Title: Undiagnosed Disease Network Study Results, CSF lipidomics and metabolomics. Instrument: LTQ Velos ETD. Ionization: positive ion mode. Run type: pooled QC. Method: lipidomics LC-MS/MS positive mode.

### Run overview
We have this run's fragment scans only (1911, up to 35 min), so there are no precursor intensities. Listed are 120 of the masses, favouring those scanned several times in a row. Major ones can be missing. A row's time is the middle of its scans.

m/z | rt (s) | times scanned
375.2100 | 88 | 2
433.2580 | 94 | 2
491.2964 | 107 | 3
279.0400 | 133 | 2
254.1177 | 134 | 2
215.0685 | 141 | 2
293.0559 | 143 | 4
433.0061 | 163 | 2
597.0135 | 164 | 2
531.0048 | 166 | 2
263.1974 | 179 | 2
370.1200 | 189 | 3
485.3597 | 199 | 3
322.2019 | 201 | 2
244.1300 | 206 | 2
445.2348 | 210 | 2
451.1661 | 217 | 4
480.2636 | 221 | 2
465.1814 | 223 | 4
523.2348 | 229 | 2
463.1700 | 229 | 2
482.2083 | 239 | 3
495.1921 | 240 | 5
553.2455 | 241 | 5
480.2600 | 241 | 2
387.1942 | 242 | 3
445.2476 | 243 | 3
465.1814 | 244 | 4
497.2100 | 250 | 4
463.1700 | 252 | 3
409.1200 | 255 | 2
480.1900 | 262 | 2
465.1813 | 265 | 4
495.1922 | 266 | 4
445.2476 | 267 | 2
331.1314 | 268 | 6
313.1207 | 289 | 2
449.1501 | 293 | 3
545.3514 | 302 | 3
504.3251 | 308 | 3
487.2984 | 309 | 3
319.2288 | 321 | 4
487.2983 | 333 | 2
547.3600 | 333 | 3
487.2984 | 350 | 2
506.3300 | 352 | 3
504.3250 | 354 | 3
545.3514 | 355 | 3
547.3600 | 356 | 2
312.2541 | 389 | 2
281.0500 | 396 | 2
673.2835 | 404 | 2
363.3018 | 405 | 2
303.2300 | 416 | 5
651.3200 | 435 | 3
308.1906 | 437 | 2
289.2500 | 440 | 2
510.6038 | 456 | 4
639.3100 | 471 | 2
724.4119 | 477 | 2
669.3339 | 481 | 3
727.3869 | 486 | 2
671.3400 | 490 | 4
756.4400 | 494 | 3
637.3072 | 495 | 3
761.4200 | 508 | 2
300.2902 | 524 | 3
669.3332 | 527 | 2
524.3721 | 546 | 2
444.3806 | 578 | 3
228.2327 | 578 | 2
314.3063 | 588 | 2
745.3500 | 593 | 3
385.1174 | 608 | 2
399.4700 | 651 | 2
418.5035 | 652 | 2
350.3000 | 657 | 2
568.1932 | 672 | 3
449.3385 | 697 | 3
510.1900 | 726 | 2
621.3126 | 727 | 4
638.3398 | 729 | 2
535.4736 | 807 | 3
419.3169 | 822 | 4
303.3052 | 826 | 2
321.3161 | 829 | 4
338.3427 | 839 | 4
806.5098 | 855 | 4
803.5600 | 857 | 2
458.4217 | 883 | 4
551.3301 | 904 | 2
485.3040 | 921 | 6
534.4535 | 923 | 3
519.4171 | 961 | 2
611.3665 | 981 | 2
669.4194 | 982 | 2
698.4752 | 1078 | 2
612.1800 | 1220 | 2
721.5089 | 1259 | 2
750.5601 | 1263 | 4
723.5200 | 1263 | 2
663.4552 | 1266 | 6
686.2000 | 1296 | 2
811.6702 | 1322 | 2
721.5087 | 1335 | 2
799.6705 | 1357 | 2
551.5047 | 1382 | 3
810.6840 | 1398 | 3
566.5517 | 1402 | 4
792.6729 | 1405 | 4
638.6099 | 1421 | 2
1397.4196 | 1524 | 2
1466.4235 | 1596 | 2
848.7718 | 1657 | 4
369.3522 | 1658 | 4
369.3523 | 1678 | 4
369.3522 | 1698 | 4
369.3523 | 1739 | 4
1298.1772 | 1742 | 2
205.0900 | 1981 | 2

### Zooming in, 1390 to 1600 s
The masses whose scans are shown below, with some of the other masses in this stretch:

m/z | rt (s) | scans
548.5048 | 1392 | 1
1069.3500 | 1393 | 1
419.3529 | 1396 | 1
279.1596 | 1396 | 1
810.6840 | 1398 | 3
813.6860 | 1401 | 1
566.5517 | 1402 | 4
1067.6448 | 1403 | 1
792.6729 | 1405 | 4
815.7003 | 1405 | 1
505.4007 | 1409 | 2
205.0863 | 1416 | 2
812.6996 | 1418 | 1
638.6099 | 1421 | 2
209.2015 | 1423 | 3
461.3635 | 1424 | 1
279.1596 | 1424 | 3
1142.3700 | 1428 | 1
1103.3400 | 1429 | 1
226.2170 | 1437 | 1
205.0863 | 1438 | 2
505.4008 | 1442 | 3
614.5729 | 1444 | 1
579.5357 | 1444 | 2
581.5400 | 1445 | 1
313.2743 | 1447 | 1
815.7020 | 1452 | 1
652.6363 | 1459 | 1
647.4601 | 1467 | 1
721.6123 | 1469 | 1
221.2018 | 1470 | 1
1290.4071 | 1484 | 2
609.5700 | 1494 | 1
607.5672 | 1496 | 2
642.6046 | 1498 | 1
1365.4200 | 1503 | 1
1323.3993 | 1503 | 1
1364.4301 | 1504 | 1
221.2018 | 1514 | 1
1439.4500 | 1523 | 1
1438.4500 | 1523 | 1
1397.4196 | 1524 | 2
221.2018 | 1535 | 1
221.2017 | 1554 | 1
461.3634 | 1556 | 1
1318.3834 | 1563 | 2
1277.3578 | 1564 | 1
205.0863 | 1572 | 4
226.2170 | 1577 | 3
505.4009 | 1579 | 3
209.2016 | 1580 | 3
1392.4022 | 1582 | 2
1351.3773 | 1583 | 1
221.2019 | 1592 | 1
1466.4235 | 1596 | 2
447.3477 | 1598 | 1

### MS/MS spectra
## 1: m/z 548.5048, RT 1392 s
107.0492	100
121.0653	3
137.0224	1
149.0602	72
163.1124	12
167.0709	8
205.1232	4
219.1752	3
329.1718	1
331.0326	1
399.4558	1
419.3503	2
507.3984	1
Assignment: [M+NH4]+ of C35H62O3; probably Irganox 1076, CCCCCCCCCCCCCCCCCCOC(=O)CCc1cc(C(C)(C)C)c(O)c(C(C)(C)C)c1 or a near isomer. (p = 0.82). Class: Fatty Acyls.
Peak formulas, by exact mass:
  205.1232 = C13H17O2+
  167.0709 = C9H11O3+
  163.1124 = C11H15O+
  149.0602 = C9H9O2+
  107.0492 = C7H7O+

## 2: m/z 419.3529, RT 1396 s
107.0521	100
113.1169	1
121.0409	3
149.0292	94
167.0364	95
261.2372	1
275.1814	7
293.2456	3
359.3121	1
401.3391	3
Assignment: Tentative composition C27H47O3+. This scan alone may not settle the call. Some main peaks are unassigned, so the spectrum may be mixed.

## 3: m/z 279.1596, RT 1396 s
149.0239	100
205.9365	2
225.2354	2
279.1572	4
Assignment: C16H23O4+; most likely C16H22O4 as [M+H]+. No structure assigned. (p = 0.81). Class: Benzene and substituted derivatives.
Peak formulas, by exact mass:
  279.1572 = C16H23O4+ precursor
  149.0239 = C8H5O3+

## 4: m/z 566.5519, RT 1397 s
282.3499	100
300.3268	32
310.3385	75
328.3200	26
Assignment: Tentative composition C36H72NO3+. Some main peaks are unassigned, so the spectrum may be mixed.

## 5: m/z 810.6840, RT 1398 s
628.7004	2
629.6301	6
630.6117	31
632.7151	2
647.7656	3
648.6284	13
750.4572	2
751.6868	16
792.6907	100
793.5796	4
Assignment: Tentative composition C48H92NO8+. This scan alone may not settle the call. Some main peaks are unassigned, so the spectrum may be mixed.

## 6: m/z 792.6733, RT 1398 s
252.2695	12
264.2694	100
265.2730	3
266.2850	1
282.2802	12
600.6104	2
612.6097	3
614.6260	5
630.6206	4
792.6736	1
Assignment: Likely the lipid HexCer 42:2;O2 (C48H91NO8, [M+H-H2O]+). (p = 0.82).
Peak formulas, by exact mass:
  792.6736 = C48H90NO7+ precursor
  614.6260 = C42H80NO+
  282.2802 = C18H36NO+
  264.2694 = C18H34N+
  252.2695 = C17H34N+

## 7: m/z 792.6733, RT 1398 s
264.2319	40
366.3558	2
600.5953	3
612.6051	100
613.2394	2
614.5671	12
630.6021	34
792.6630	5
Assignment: Tentatively the lipid HexCer 42:2;O2 (C48H91NO8, [M+H-H2O]+). (p = 0.69).
Peak formulas, by exact mass:
  630.6021 = C45H76N+
  614.5671 = C41H74O3+•
  264.2319 = C17H30NO+

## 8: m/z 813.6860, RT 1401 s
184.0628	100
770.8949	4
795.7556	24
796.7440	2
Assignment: Likely the lipid SM 42:2;O2 (C47H93N2O6P, [M+H]+). This scan alone may not settle the call. (p = 0.83).
Peak formulas, by exact mass:
  184.0628 = C11H8N2O+•

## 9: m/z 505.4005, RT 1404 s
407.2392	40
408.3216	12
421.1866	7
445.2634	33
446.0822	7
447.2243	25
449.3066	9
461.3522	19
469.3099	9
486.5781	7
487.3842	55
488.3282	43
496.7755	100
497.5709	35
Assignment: Tentative composition C30H53N2O4+. This scan alone may not settle the call.

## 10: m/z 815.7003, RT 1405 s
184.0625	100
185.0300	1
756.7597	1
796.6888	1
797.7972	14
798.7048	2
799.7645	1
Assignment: The ion is C47H96N2O6P+. This scan alone may not settle the call.

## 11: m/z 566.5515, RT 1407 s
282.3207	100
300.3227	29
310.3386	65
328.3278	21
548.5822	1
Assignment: Tentative composition C36H72NO3+. This scan alone may not settle the call. Some main peaks are unassigned, so the spectrum may be mixed.

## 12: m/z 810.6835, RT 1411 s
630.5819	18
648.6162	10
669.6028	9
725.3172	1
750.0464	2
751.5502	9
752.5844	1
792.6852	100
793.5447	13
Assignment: Tentative composition C48H92NO8+. This scan alone may not settle the call. Some main peaks are unassigned, so the spectrum may be mixed.

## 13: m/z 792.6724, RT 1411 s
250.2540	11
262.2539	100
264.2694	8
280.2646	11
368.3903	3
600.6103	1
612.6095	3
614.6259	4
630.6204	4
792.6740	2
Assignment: Tentatively the lipid HexCer 42:2;O2 (C48H91NO8, [M+H-H2O]+). (p = 0.61).
Peak formulas, by exact mass:
  792.6740 = C48H90NO7+ precursor
  614.6259 = C42H80NO+
  280.2646 = C18H34NO+
  264.2694 = C18H34N+
  262.2539 = C18H32N+
  250.2540 = C17H32N+

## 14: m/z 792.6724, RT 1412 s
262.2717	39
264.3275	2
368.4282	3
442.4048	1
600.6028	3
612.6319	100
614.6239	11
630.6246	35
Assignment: Tentatively the lipid HexCer 42:2;O2 (C48H91NO8, [M+H-H2O]+). This scan alone may not settle the call. (p = 0.65).
Peak formulas, by exact mass:
  614.6239 = C42H80NO+
  612.6319 = C39H82NO3+

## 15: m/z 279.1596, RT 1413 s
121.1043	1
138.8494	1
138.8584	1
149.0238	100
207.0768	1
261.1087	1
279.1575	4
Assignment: Tentatively Dibutyl phthalate, CCCCOC(=O)c1ccccc1C(=O)OCCCC or a related isomer (C16H22O4, [M+H]+). (p = 0.52). Class: Benzene and substituted derivatives.
Peak formulas, by exact mass:
  279.1575 = C16H23O4+ precursor
  149.0238 = C8H5O3+

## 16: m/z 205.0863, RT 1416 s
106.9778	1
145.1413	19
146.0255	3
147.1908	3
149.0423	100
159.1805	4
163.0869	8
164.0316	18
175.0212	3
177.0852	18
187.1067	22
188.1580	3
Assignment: Tentative composition C12H13O3+. This scan alone may not settle the call. Some main peaks are unassigned, so the spectrum may be mixed.

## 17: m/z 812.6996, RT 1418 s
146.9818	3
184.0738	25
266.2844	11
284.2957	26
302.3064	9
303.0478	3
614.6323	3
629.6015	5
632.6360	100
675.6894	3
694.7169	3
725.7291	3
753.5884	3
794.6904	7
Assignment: Tentatively the lipid HexCer 42:1;O2 (C48H93NO8, [M+H]+). (p = 0.61).
Peak formulas, by exact mass:
  794.6904 = C48H92NO7+ loss of H2O
  632.6360 = C42H82NO2+
  302.3064 = C18H40NO2+
  284.2957 = C18H38NO+
  266.2844 = C18H36N+

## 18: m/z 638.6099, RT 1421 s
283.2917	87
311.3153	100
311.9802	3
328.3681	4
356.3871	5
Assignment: The ion is C40H80NO4+. This scan alone may not settle the call.

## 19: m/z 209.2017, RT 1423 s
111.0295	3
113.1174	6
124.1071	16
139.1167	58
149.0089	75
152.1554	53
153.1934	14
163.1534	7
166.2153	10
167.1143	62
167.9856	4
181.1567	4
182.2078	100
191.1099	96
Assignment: The ion is C13H25N2+. This scan alone may not settle the call.

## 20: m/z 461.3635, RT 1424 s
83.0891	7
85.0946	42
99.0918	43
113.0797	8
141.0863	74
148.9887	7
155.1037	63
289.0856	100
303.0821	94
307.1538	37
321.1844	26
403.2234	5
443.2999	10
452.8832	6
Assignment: Tentative composition C29H49O4+. This scan alone may not settle the call. Some main peaks are unassigned, so the spectrum may be mixed.

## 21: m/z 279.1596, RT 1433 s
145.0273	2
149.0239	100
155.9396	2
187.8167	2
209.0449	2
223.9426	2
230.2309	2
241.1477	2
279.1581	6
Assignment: C16H23O4+; most likely C16H22O4 as [M+H]+. No structure assigned. (p = 0.85).
Candidates for C16H22O4 [M+H]+, with the chance of each:
  Dibutyl phthalate, CCCCOC(=O)c1ccccc1C(=O)OCCCC: 0.35
  Diisobutyl phthalate, CC(C)COC(=O)c1ccccc1C(=O)OCC(C)C: 0.07
  Octyl hydrogen phthalate, CCCCCCCCOC(=O)c1ccccc1C(=O)O: 0.06
  none of these: 0.52
Peak formulas, by exact mass:
  279.1581 = C16H23O4+ precursor
  149.0239 = C8H5O3+

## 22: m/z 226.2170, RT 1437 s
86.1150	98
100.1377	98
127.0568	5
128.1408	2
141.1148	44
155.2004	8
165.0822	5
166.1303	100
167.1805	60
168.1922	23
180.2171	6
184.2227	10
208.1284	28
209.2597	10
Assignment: The ion is C14H28NO+. This scan alone may not settle the call.

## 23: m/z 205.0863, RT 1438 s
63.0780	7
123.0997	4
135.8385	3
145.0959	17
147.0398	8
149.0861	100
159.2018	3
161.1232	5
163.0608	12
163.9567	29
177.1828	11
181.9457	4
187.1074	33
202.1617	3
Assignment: Tentative composition C12H13O3+. This scan alone may not settle the call. Some main peaks are unassigned, so the spectrum may be mixed.

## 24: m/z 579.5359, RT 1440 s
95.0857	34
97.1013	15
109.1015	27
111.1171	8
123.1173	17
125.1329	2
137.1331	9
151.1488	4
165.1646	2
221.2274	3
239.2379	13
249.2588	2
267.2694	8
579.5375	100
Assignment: Tentative composition C37H71O4+.
Peak formulas, by exact mass:
  579.5375 = C37H71O4+ precursor
  267.2694 = C18H35O+
  249.2588 = C18H33+
  239.2379 = C16H31O+
  221.2274 = C16H29+
  165.1646 = C12H21+
  151.1488 = C11H19+
  137.1331 = C10H17+
  125.1329 = C9H17+
  123.1173 = C9H15+
  111.1171 = C8H15+
  109.1015 = C8H13+
  97.1013 = C7H13+
  95.0857 = C7H11+

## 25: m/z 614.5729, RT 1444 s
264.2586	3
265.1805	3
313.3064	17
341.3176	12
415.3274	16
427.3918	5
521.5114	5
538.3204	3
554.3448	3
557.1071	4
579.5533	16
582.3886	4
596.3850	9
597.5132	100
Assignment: Tentative composition C37H76NO5+. This scan alone may not settle the call.

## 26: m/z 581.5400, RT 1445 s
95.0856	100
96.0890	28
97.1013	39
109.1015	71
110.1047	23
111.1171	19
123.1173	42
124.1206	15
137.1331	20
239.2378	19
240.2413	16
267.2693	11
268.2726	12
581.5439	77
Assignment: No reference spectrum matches. Formula: undetermined. Small ions: 137.1331 C10H17+, 123.1173 C9H15+, 111.1171 C8H15+, 109.1015 C8H13+, 97.1013 C7H13+, 95.0856 C7H11+.

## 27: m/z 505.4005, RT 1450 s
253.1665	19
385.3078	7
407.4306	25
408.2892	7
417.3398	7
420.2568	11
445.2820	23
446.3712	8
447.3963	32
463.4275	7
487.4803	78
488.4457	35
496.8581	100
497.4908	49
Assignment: Tentative composition C30H53N2O4+. This scan alone may not settle the call.

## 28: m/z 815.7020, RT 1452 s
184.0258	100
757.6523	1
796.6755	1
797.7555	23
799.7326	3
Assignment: Likely the lipid SM 42:1;O2 (C47H95N2O6P, [M+H]+). (p = 0.79)

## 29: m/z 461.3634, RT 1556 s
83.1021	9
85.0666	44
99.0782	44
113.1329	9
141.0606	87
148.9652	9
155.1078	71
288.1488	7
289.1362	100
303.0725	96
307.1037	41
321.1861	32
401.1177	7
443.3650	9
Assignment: Tentative composition C29H49O4+. This scan alone may not settle the call. Some main peaks are unassigned, so the spectrum may be mixed.

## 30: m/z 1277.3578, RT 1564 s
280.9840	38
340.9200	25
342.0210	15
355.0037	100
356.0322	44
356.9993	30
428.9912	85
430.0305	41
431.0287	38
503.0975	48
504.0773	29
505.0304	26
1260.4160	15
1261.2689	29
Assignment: Reads as siloxane background ion. This scan alone may not settle the call. (p = 0.93)

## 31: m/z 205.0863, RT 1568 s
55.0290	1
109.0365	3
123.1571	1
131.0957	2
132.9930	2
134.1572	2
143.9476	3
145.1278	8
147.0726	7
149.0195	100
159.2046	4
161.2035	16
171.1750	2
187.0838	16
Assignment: Tentative composition C12H13O3+. This scan alone may not settle the call. Some main peaks are unassigned, so the spectrum may be mixed.

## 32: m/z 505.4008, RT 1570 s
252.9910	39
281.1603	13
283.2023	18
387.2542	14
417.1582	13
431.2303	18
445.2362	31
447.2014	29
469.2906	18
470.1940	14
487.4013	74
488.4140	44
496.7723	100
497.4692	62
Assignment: Reads as siloxane background ion. This scan alone may not settle the call. (p = 0.93)

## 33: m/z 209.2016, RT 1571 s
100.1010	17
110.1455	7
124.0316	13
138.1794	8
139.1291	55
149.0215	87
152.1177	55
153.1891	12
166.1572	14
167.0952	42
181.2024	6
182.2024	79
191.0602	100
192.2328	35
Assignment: The ion is C13H25N2+. This scan alone may not settle the call.

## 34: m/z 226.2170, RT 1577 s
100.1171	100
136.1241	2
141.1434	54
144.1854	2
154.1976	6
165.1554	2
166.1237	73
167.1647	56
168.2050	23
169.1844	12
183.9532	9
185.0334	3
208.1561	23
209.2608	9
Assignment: Tentative composition C14H28NO+. This scan alone may not settle the call.

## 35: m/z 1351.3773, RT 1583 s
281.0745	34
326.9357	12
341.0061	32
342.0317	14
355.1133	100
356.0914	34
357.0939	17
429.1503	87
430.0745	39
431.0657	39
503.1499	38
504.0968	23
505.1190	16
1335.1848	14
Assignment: Reads as siloxane background ion. This scan alone may not settle the call. (p = 0.93)

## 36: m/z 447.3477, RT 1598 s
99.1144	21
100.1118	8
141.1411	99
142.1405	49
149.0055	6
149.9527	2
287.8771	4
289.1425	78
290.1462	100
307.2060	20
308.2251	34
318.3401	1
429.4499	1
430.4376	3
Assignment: Tentative composition C28H47O4+. This scan alone may not settle the call. Some main peaks are unassigned, so the spectrum may be mixed.

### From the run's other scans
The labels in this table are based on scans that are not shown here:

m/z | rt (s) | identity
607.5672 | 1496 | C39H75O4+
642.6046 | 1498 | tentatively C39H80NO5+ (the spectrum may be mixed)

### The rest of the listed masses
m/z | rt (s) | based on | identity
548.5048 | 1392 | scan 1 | likely Irganox 1076 or an isomer, C35H62O3 [M+NH4]+, usually a lab contaminant
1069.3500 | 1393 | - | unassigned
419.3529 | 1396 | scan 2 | tentatively C27H47O3+ (the spectrum may be mixed)
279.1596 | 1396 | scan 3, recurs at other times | probably C16H22O4 [M+H]+ (perhaps background, or a peak's tail)
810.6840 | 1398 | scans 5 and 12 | tentatively C48H92NO8+ (the spectrum may be mixed)
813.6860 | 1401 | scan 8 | likely SM 42:2;O2, C47H93N2O6P [M+H]+
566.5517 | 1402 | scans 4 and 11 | tentatively C36H72NO3+ (the spectrum may be mixed)
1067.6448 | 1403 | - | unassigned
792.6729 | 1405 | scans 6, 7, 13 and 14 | likely HexCer 42:2;O2, C48H91NO8 [M+H-H2O]+
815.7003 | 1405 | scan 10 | probably C47H96N2O6P+
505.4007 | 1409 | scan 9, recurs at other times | tentatively C30H53N2O4+ (perhaps background, or a peak's tail)
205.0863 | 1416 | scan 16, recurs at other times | tentatively C12H13O3+ (the spectrum may be mixed) (perhaps background, or a peak's tail)
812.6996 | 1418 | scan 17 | tentatively HexCer 42:1;O2, C48H93NO8 [M+H]+
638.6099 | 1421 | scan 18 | probably C40H80NO4+
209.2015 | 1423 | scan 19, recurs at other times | probably C13H25N2+ (perhaps background, or a peak's tail)
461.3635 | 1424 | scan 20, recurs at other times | tentatively C29H49O4+ (the spectrum may be mixed) (perhaps background, or a peak's tail)
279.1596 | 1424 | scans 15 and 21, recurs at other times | tentatively Dibutyl phthalate or an isomer, C16H22O4 [M+H]+, usually a lab contaminant (perhaps background, or a peak's tail)
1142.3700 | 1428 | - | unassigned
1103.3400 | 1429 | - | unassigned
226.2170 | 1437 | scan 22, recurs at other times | probably C14H28NO+ (perhaps background, or a peak's tail)
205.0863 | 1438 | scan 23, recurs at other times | tentatively C12H13O3+ (the spectrum may be mixed) (perhaps background, or a peak's tail)
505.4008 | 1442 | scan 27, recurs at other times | tentatively C30H53N2O4+ (perhaps background, or a peak's tail)
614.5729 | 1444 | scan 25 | tentatively C37H76NO5+
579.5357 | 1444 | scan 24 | tentatively C37H71O4+
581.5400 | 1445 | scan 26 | unassigned
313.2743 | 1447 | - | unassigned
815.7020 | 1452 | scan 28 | likely SM 42:1;O2, C47H95N2O6P [M+H]+
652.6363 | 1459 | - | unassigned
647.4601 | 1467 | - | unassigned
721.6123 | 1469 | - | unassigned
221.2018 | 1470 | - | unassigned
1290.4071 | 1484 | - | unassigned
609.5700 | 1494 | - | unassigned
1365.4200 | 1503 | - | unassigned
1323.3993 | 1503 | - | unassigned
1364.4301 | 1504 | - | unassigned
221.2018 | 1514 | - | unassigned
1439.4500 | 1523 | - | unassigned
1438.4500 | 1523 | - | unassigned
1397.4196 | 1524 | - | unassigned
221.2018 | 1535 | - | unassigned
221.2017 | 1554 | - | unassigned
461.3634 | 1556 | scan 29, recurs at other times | tentatively C29H49O4+ (the spectrum may be mixed) (perhaps background, or a peak's tail)
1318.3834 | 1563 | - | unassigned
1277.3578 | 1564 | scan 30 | probably a siloxane background ion
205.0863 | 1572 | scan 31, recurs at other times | tentatively C12H13O3+ (the spectrum may be mixed) (perhaps background, or a peak's tail)
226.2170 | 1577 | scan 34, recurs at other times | tentatively C14H28NO+ (perhaps background, or a peak's tail)
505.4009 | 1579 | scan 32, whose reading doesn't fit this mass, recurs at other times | unassigned (perhaps background, or a peak's tail)
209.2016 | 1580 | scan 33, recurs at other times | probably C13H25N2+ (perhaps background, or a peak's tail)
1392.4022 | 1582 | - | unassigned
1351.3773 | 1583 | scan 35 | probably a siloxane background ion
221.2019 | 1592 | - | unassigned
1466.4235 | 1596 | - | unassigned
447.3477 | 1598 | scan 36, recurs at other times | tentatively C28H47O4+ (the spectrum may be mixed) (perhaps background, or a peak's tail)